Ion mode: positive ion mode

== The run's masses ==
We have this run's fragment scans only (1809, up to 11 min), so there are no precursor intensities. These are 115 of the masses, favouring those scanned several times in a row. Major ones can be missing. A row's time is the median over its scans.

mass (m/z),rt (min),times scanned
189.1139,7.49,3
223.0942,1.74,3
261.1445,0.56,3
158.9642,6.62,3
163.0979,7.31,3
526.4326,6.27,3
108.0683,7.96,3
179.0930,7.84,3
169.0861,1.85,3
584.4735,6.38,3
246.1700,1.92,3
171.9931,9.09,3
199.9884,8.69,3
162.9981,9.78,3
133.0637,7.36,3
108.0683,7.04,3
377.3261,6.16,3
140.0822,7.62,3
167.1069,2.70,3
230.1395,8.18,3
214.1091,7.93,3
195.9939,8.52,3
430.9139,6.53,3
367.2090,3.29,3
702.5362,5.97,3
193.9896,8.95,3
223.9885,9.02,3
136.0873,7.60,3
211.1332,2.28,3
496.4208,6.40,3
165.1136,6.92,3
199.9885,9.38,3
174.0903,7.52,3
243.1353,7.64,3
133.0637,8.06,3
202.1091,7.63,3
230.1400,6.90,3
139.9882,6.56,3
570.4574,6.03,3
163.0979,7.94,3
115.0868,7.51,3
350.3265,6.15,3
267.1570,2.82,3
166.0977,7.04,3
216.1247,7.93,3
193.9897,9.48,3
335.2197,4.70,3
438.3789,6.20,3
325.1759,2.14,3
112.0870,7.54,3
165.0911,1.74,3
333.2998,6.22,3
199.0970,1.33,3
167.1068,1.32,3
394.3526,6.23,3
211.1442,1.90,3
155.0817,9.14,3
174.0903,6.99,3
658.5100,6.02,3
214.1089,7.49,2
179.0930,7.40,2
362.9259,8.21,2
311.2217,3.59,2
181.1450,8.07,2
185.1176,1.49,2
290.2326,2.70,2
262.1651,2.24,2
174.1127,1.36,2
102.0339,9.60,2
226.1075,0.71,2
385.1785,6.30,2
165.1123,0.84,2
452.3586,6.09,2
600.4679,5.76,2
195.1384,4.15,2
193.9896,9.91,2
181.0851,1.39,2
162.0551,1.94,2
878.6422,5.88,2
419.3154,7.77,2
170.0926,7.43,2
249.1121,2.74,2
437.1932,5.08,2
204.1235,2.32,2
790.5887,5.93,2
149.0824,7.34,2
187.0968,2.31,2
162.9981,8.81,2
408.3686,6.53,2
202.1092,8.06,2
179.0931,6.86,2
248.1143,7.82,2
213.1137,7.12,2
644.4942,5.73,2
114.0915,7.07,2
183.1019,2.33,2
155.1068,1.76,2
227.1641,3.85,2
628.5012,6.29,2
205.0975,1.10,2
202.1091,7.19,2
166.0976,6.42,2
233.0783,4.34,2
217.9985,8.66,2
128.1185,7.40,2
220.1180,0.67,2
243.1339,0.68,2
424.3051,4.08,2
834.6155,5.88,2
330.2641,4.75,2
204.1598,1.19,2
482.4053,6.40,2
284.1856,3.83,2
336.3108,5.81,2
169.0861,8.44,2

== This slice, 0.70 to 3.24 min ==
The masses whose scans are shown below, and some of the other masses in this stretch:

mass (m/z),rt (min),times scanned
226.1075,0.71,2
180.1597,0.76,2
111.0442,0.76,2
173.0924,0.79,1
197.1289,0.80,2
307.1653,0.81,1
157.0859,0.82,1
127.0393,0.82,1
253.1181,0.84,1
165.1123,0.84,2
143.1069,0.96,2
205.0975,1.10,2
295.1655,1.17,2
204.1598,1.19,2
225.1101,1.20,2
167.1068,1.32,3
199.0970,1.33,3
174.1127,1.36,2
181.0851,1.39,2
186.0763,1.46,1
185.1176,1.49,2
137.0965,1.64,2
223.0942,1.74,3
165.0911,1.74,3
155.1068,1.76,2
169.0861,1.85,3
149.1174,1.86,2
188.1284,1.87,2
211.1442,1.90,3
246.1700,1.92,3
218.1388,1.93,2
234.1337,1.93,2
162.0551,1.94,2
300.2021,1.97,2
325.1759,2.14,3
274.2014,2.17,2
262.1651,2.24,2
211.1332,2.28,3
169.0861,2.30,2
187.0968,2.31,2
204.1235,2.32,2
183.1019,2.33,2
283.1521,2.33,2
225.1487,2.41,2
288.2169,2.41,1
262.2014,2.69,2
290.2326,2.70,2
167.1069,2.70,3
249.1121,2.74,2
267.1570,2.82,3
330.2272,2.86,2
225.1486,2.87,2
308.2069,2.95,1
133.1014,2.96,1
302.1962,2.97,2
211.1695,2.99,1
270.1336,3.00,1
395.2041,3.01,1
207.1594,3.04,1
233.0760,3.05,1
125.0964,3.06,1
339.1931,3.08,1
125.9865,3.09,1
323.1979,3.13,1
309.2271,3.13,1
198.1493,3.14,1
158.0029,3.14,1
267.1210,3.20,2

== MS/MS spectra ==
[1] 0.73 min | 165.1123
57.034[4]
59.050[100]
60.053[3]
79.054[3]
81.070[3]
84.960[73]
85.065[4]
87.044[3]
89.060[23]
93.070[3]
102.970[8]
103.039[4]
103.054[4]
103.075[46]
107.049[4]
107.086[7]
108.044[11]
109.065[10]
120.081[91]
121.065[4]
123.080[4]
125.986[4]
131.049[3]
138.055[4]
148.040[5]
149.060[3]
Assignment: Small ions: 120.081 C8H10N+, 103.075 C5H11O2+, 89.060 C4H9O2+, 59.050 C3H7O+. Commonly read as 120.081 (phenylalanine immonium), 89.060 (polyethylene glycol unit), though other structures fit. No formula scored well. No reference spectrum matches.

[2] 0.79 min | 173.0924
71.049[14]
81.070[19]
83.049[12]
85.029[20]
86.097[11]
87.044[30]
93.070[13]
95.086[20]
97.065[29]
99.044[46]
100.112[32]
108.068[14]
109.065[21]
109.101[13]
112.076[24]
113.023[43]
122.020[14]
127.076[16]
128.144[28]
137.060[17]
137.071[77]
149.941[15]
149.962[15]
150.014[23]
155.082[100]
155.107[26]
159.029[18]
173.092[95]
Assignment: Likely formula C7H12N2O3 ([M+H]+, ion C7H13N2O3+).
Peaks: 71.049 = C4H7O+; 81.070 = C6H9+ (loss of CH4N2O3); 83.049 = C5H7O+ (loss of C2H6N2O2); 85.029 = C4H5O2+ (loss of C3H8N2O); 86.097 = C5H12N+ (loss of C2HNO3); 87.044 = C4H7O2+ (loss of C3H6N2O); 97.065 = C6H9O+ (loss of CH4N2O2); 99.044 = C5H7O2+ (loss of C2H6N2O); 108.068 = C6H8N2+•; 112.076 = C6H10NO+ (loss of CH3NO2); 113.023 = C5H5O3+ (loss of C2H8N2); 137.071 = C7H9N2O+ (loss of 2 H2O); 155.082 = C7H11N2O2+ (loss of H2O); 173.092 = C7H13N2O3+ precursor

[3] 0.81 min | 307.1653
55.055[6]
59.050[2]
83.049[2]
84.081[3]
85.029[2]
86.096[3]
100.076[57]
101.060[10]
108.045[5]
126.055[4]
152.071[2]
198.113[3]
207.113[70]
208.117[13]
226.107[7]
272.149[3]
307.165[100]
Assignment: Best ion formula, uncertain: C16H23N2O4+. Another ion of the same compound would help confirm this.
Peaks: 55.055 = C4H7+; 100.076 = C5H10NO+; 101.060 = C5H9O2+; 108.045 = C6H6NO+; 126.055 = C6H8NO2+; 198.113 = C10H16NO3+; 207.113 = C11H15N2O2+; 226.107 = C11H16NO4+ (loss of C5H7N); 307.165 = C16H23N2O4+ precursor

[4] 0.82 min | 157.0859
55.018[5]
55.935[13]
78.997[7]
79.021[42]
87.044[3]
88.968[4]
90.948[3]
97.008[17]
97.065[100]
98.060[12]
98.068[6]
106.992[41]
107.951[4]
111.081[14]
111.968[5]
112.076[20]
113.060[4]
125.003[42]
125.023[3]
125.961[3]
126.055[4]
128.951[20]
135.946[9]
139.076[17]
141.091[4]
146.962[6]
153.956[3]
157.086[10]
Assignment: Likely formula C8H12O3 ([M+H]+, ion C8H13O3+). Some main peaks are unassigned, so the spectrum may be mixed.

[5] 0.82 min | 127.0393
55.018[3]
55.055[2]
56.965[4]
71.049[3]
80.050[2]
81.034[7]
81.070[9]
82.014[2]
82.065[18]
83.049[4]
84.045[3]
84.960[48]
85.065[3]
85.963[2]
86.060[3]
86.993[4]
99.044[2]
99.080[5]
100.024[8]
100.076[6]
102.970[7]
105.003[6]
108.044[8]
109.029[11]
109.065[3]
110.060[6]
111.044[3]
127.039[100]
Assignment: Best ion formula, uncertain: C6H7O3+.

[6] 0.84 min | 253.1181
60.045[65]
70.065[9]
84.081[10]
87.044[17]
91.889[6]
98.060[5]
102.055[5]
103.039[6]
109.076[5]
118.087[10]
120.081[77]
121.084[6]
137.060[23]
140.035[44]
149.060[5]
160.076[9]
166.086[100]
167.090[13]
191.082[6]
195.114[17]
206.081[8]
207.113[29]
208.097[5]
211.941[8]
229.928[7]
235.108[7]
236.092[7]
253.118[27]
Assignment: [M+H]+ of C12H16N2O4; probably Ser-phe, NC(CO)C(=O)NC(Cc1ccccc1)C(=O)O or a near isomer. Class: Carboxylic acids and derivatives.
Peaks: 60.045 = C2H6NO+; 70.065 = C4H8N+; 84.081 = C5H10N+; 87.044 = C4H7O2+; 98.060 = C5H8NO+; 102.055 = C4H8NO2+; 103.039 = C4H7O3+; 109.076 = C6H9N2+; 118.087 = C5H12NO2+; 120.081 = C8H10N+; 137.060 = C8H9O2+; 140.035 = C6H6NO3+; 149.060 = C9H9O2+; 160.076 = C10H10NO+ (loss of C2H7NO3); 166.086 = C9H12NO2+ (loss of C3H5NO2); 191.082 = C10H11N2O2+ (loss of C2H6O2); 195.114 = C10H15N2O2+ (loss of C2H2O2); 206.081 = C11H12NO3+ (loss of CH5NO); 207.113 = C11H15N2O2+ (loss of CH2O2); 208.097 = C11H14NO3+ (loss of CH3NO); 235.108 = C12H15N2O3+ (loss of H2O); 236.092 = C12H14NO4+ (loss of NH3); 253.118 = C12H17N2O4+ precursor

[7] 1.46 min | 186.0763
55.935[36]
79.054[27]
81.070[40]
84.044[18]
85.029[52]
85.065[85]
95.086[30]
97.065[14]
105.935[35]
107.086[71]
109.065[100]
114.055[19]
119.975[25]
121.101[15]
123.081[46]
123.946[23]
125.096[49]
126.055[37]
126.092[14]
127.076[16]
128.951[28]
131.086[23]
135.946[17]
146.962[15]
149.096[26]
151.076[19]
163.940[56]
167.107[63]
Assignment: Best ion formula, uncertain: C8H12NO4+. Another ion of the same compound would help confirm this.

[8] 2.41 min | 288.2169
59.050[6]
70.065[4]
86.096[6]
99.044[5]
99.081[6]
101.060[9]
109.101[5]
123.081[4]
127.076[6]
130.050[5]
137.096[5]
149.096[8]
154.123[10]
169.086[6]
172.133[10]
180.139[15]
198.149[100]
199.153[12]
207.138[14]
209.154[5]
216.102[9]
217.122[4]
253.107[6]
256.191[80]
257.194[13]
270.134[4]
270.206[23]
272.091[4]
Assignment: The ion is C15H30NO4+.
Peaks: 59.050 = C3H7O+; 86.096 = C5H12N+; 99.044 = C5H7O2+; 99.081 = C6H11O+; 101.060 = C5H9O2+; 109.101 = C8H13+; 127.076 = C7H11O2+; 130.050 = C5H8NO3+; 137.096 = C9H13O+; 149.096 = C10H13O+; 154.123 = C9H16NO+; 172.133 = C9H18NO2+; 198.149 = C11H20NO2+ (loss of C4H10O2); 207.138 = C13H19O2+; 209.154 = C13H21O2+; 256.191 = C14H26NO3+ (loss of CH4O); 270.206 = C15H28NO3+ (loss of H2O)

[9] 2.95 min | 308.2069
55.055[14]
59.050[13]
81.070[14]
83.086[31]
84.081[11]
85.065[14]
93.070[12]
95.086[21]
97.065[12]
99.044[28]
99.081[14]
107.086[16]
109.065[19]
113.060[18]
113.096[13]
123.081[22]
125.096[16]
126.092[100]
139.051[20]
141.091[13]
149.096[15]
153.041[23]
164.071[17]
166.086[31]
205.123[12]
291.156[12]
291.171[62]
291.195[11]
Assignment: Best ion formula, uncertain: C14H30NO6+. This scan alone may not settle the call.
Peaks: 55.055 = C4H7+; 59.050 = C3H7O+; 81.070 = C6H9+; 83.086 = C6H11+; 84.081 = C5H10N+; 85.065 = C5H9O+; 93.070 = C7H9+; 95.086 = C7H11+; 97.065 = C6H9O+; 99.044 = C5H7O2+; 99.081 = C6H11O+; 107.086 = C8H11+; 109.065 = C7H9O+; 113.060 = C6H9O2+; 113.096 = C7H13O+; 123.081 = C8H11O+; 125.096 = C8H13O+; 126.092 = C7H12NO+; 141.091 = C8H13O2+; 149.096 = C10H13O+; 164.071 = C9H10NO2+; 166.086 = C9H12NO2+; 205.123 = C13H17O2+

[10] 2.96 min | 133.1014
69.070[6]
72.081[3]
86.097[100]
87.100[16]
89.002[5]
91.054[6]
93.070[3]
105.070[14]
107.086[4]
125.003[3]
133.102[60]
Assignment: Mass differences fit C2H4 to 105.070. Small ions: 105.070 C8H9+, 91.054 C7H7+. No formula scored well. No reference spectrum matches.

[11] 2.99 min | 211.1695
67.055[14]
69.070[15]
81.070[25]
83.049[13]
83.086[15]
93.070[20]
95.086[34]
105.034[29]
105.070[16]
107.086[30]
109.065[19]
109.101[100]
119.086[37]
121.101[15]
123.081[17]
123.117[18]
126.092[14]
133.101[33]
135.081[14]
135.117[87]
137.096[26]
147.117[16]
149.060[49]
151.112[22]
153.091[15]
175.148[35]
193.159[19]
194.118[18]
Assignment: Likely formula C13H22O2 ([M+H]+, ion C13H23O2+).
Peaks: 67.055 = C5H7+; 69.070 = C5H9+; 81.070 = C6H9+; 83.049 = C5H7O+; 83.086 = C6H11+; 93.070 = C7H9+; 95.086 = C7H11+; 105.070 = C8H9+; 107.086 = C8H11+; 109.065 = C7H9O+; 109.101 = C8H13+; 121.101 = C9H13+ (loss of C4H10O2); 123.081 = C8H11O+ (loss of C5H12O); 123.117 = C9H15+ (loss of C4H8O2); 133.101 = C10H13+; 135.117 = C10H15+ (loss of C3H8O2); 137.096 = C9H13O+ (loss of C4H10O); 147.117 = C11H15+; 151.112 = C10H15O+ (loss of C3H8O); 153.091 = C9H13O2+ (loss of C4H10); 175.148 = C13H19+ (loss of 2 H2O); 193.159 = C13H21O+ (loss of H2O)

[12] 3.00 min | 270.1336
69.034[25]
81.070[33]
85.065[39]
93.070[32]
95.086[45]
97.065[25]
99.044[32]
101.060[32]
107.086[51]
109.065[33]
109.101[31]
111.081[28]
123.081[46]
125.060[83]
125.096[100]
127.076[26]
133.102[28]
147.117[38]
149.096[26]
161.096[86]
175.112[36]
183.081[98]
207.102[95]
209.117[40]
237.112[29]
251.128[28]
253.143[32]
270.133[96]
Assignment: Likely formula C13H16O5 ([M+NH4]+, ion C13H20NO5+).
Peaks: 69.034 = C4H5O+; 81.070 = C6H9+; 85.065 = C5H9O+; 93.070 = C7H9+; 95.086 = C7H11+; 97.065 = C6H9O+; 99.044 = C5H7O2+; 101.060 = C5H9O2+; 107.086 = C8H11+; 109.065 = C7H9O+; 109.101 = C8H13+; 111.081 = C7H11O+; 123.081 = C8H11O+; 125.060 = C7H9O2+; 125.096 = C8H13O+; 127.076 = C7H11O2+; 133.102 = C10H13+; 147.117 = C11H15+; 149.096 = C10H13O+; 161.096 = C11H13O+; 175.112 = C12H15O+ (loss of CH5NO4); 207.102 = C12H15O3+ (loss of CH5NO2); 209.117 = C12H17O3+ (loss of CH3NO2); 270.133 = C13H20NO5+ precursor

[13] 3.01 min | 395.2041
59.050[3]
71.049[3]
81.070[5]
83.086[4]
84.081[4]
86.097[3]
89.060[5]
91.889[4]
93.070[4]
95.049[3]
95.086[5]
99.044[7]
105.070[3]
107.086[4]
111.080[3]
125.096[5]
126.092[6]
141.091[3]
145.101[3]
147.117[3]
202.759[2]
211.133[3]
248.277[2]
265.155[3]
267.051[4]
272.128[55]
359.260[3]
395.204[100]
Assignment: The ion is C19H32NaO7+. Another ion of the same compound would help confirm this.

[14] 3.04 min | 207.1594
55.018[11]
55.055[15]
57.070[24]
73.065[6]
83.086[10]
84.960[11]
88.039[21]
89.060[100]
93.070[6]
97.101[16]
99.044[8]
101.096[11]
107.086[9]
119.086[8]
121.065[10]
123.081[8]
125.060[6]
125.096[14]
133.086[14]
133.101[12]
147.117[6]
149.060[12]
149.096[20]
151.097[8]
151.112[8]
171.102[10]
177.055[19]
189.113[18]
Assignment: [M+H]+ of C10H22O4; probably Triethylene glycol monobutyl ether, CCCCOCCOCCOCCO or a near isomer. Class: Organooxygen compounds.
Peaks: 55.018 = C3H3O+; 55.055 = C4H7+; 57.070 = C4H9+; 73.065 = C4H9O+; 83.086 = C6H11+; 89.060 = C4H9O2+; 93.070 = C7H9+; 97.101 = C7H13+; 99.044 = C5H7O2+; 101.096 = C6H13O+; 107.086 = C8H11+; 119.086 = C9H11+; 123.081 = C8H11O+; 125.096 = C8H13O+; 133.086 = C6H13O3+ (loss of C4H10O); 151.097 = C6H15O4+ (loss of C4H8)
Chance of each structure for C10H22O4 [M+H]+: 0.49 Triethylene glycol monobutyl ether, CCCCOCCOCCOCCO; 0.51 not listed

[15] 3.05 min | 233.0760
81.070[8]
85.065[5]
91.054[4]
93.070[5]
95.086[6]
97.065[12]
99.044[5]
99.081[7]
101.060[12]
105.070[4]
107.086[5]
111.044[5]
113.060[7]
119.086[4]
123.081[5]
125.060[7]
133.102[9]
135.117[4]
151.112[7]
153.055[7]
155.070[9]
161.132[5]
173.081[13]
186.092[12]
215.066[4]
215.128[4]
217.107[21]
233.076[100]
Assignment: Mass differences fit H2O to 215.066. Small ions: 155.070 C8H11O3+, 133.102 C10H13+, 119.086 C9H11+, 107.086 C8H11+, 105.070 C8H9+, 101.060 C5H9O2+, 99.044 C5H7O2+, 93.070 C7H9+, 91.054 C7H7+, 81.070 C6H9+. Commonly read as 91.054 (benzyl or tropylium), though other structures fit. No formula scored well. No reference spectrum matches.

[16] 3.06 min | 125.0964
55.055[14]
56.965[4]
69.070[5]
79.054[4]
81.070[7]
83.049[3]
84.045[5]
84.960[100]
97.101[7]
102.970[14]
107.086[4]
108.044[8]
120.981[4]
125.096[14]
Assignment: Best ion formula, uncertain: C8H13O+. May be an in-source fragment. Some main peaks are unassigned, so the spectrum may be mixed.

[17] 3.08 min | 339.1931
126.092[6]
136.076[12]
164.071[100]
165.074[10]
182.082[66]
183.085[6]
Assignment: Small ions: 136.076 C8H10NO+, 126.092 C7H12NO+. No formula scored well. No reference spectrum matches.

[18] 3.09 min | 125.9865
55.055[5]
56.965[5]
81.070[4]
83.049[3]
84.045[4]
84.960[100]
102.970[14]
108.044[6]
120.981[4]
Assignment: Reads as calcium adduct ion (CaC3H4NO2+).

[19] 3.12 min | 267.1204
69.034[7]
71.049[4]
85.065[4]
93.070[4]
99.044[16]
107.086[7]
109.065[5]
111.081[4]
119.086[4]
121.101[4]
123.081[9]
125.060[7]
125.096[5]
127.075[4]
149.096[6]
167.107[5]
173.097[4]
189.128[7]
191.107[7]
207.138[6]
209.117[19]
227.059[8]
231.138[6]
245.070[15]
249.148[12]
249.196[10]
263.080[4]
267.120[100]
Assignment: Likely formula C12H20O5 ([M+Na]+, ion C12H20NaO5+).
Peaks: 69.034 = C4H5O+; 71.049 = C4H7O+; 85.065 = C5H9O+; 93.070 = C7H9+; 99.044 = C5H7O2+; 107.086 = C8H11+; 109.065 = C7H9O+; 111.081 = C7H11O+; 119.086 = C9H11+; 121.101 = C9H13+; 123.081 = C8H11O+; 125.060 = C7H9O2+; 125.096 = C8H13O+; 127.075 = C7H11O2+; 149.096 = C10H13O+; 167.107 = C10H15O2+; 173.097 = C12H13O+; 191.107 = C12H15O2+; 209.117 = C12H17O3+; 267.120 = C12H20NaO5+ precursor

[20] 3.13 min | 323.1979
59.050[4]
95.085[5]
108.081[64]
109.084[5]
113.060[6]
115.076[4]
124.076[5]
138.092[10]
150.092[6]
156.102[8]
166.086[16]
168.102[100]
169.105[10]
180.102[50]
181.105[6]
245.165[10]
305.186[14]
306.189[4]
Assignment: Best ion formula, uncertain: C17H27N2O4+.
Peaks: 95.085 = C7H11+; 108.081 = C7H10N+; 113.060 = C6H9O2+; 124.076 = C7H10NO+; 138.092 = C8H12NO+; 150.092 = C9H12NO+; 156.102 = C8H14NO2+; 166.086 = C9H12NO2+; 168.102 = C9H14NO2+; 180.102 = C10H14NO2+; 245.165 = C15H21N2O+ (loss of C2H6O3); 305.186 = C17H25N2O3+ (loss of H2O)

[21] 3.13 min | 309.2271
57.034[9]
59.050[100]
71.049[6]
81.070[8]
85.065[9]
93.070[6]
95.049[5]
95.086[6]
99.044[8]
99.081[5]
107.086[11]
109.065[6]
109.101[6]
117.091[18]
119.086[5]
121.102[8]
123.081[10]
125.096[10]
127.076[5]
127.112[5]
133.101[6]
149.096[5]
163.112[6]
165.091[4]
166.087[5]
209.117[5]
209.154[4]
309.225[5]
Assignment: Likely formula C15H32O6 ([M+H]+, ion C15H33O6+).
Peaks: 57.034 = C3H5O+; 59.050 = C3H7O+; 71.049 = C4H7O+; 81.070 = C6H9+; 85.065 = C5H9O+; 93.070 = C7H9+; 95.049 = C6H7O+; 95.086 = C7H11+; 99.044 = C5H7O2+; 99.081 = C6H11O+; 107.086 = C8H11+; 109.065 = C7H9O+; 109.101 = C8H13+; 117.091 = C6H13O2+; 119.086 = C9H11+; 121.102 = C9H13+; 123.081 = C8H11O+; 125.096 = C8H13O+; 127.076 = C7H11O2+; 127.112 = C8H15O+; 133.101 = C10H13+; 149.096 = C10H13O+; 163.112 = C11H15O+; 165.091 = C10H13O2+; 209.154 = C13H21O2+; 309.225 = C15H33O6+ precursor

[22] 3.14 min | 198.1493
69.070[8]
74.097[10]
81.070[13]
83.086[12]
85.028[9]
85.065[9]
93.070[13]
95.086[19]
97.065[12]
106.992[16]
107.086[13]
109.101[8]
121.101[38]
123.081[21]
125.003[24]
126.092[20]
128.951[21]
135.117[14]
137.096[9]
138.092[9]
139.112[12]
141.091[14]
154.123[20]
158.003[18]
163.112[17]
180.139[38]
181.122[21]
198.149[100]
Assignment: Best ion formula, uncertain: C11H20NO2+. Another ion of the same compound would help confirm this.
Peaks: 69.070 = C5H9+; 74.097 = C4H12N+; 81.070 = C6H9+; 83.086 = C6H11+; 85.028 = C4H5O2+; 85.065 = C5H9O+; 93.070 = C7H9+; 95.086 = C7H11+; 97.065 = C6H9O+; 107.086 = C8H11+ (loss of C3H9NO2); 109.101 = C8H13+ (loss of C3H7NO2); 121.101 = C9H13+ (loss of C2H7NO2); 123.081 = C8H11O+ (loss of C3H9NO); 126.092 = C7H12NO+ (loss of C4H8O); 135.117 = C10H15+ (loss of CH5NO2); 137.096 = C9H13O+ (loss of C2H7NO); 138.092 = C8H12NO+ (loss of C3H8O); 139.112 = C9H15O+ (loss of C2H5NO); 141.091 = C8H13O2+ (loss of C3H7N); 154.123 = C9H16NO+ (loss of C2H4O); 163.112 = C11H15O+ (loss of H2O + NH3); 180.139 = C11H18NO+ (loss of H2O); 181.122 = C11H17O2+ (loss of NH3); 198.149 = C11H20NO2+ precursor

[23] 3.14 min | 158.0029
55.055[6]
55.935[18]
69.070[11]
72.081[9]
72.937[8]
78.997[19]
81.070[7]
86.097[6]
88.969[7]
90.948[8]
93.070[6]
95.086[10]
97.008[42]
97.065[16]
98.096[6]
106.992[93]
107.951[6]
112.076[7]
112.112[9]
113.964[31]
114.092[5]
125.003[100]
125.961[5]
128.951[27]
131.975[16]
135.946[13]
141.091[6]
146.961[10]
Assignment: No formula scored well. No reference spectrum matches.

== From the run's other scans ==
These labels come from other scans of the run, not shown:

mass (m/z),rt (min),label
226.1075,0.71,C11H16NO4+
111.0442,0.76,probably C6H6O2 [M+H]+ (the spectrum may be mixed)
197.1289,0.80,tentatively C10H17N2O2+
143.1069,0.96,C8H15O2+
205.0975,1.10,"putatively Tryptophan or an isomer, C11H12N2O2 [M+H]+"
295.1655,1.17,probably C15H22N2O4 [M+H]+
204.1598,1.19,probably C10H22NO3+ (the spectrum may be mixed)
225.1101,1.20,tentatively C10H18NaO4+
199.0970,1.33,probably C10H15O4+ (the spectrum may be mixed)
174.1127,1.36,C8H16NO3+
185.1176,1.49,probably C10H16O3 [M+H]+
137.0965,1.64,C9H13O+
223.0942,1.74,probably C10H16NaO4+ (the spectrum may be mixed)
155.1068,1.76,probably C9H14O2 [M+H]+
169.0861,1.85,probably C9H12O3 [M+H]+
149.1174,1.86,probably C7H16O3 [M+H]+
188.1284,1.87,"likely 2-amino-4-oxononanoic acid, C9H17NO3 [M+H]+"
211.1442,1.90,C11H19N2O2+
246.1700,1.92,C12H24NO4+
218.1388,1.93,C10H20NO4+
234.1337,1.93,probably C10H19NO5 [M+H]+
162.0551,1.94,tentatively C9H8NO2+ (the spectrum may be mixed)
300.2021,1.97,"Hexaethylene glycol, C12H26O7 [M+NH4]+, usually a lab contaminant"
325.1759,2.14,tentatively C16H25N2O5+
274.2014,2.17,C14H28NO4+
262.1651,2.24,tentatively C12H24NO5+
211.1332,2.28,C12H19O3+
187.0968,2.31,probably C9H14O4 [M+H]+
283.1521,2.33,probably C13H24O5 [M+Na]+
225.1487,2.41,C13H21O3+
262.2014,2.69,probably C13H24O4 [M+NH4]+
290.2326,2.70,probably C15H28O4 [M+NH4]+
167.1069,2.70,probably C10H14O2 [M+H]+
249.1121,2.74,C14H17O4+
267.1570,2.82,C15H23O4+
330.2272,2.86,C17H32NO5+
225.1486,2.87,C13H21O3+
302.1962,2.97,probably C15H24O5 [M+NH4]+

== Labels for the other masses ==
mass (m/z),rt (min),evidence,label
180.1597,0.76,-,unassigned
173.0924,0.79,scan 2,probably C7H12N2O3 [M+H]+
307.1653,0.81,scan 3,tentatively C16H23N2O4+
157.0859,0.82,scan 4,probably C8H12O3 [M+H]+ (the spectrum may be mixed)
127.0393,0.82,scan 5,tentatively C6H7O3+
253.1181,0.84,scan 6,"likely Ser-phe or an isomer, C12H16N2O4 [M+H]+"
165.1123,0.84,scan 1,unassigned
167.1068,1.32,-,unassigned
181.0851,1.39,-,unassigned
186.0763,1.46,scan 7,tentatively C8H12NO4+
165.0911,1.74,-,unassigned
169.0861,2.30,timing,probably [M+H-H2O]+ of the molecule that gives 187.0968 (C9H14O4)
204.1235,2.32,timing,probably [M+NH4]+ of the molecule that gives 187.0968 (C9H14O4)
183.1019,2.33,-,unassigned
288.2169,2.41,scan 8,C15H30NO4+
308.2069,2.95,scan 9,tentatively C14H30NO6+
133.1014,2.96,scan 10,unassigned
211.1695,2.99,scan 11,probably C13H22O2 [M+H]+
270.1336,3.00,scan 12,probably C13H16O5 [M+NH4]+
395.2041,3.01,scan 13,probably C19H32NaO7+
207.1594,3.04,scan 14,"likely Triethylene glycol monobutyl ether or an isomer, C10H22O4 [M+H]+, usually a lab contaminant"
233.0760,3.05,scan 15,unassigned
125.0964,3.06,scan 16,tentatively C8H13O+ (the spectrum may be mixed)
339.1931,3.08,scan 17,unassigned
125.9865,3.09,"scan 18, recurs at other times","probably a calcium adduct ion (perhaps background, or a peak's tail)"
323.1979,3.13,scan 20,tentatively C17H27N2O4+
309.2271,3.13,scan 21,probably C15H32O6 [M+H]+
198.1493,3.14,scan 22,tentatively C11H20NO2+
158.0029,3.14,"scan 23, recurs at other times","unassigned (perhaps background, or a peak's tail)"
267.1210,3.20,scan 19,probably C12H20O5 [M+Na]+

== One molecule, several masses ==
- At 2.31 min, 3 masses probably come from one molecule, C9H14O4: 187.0968 [M+H]+, 204.1235 [M+NH4]+ and 169.0861 [M+H-H2O]+.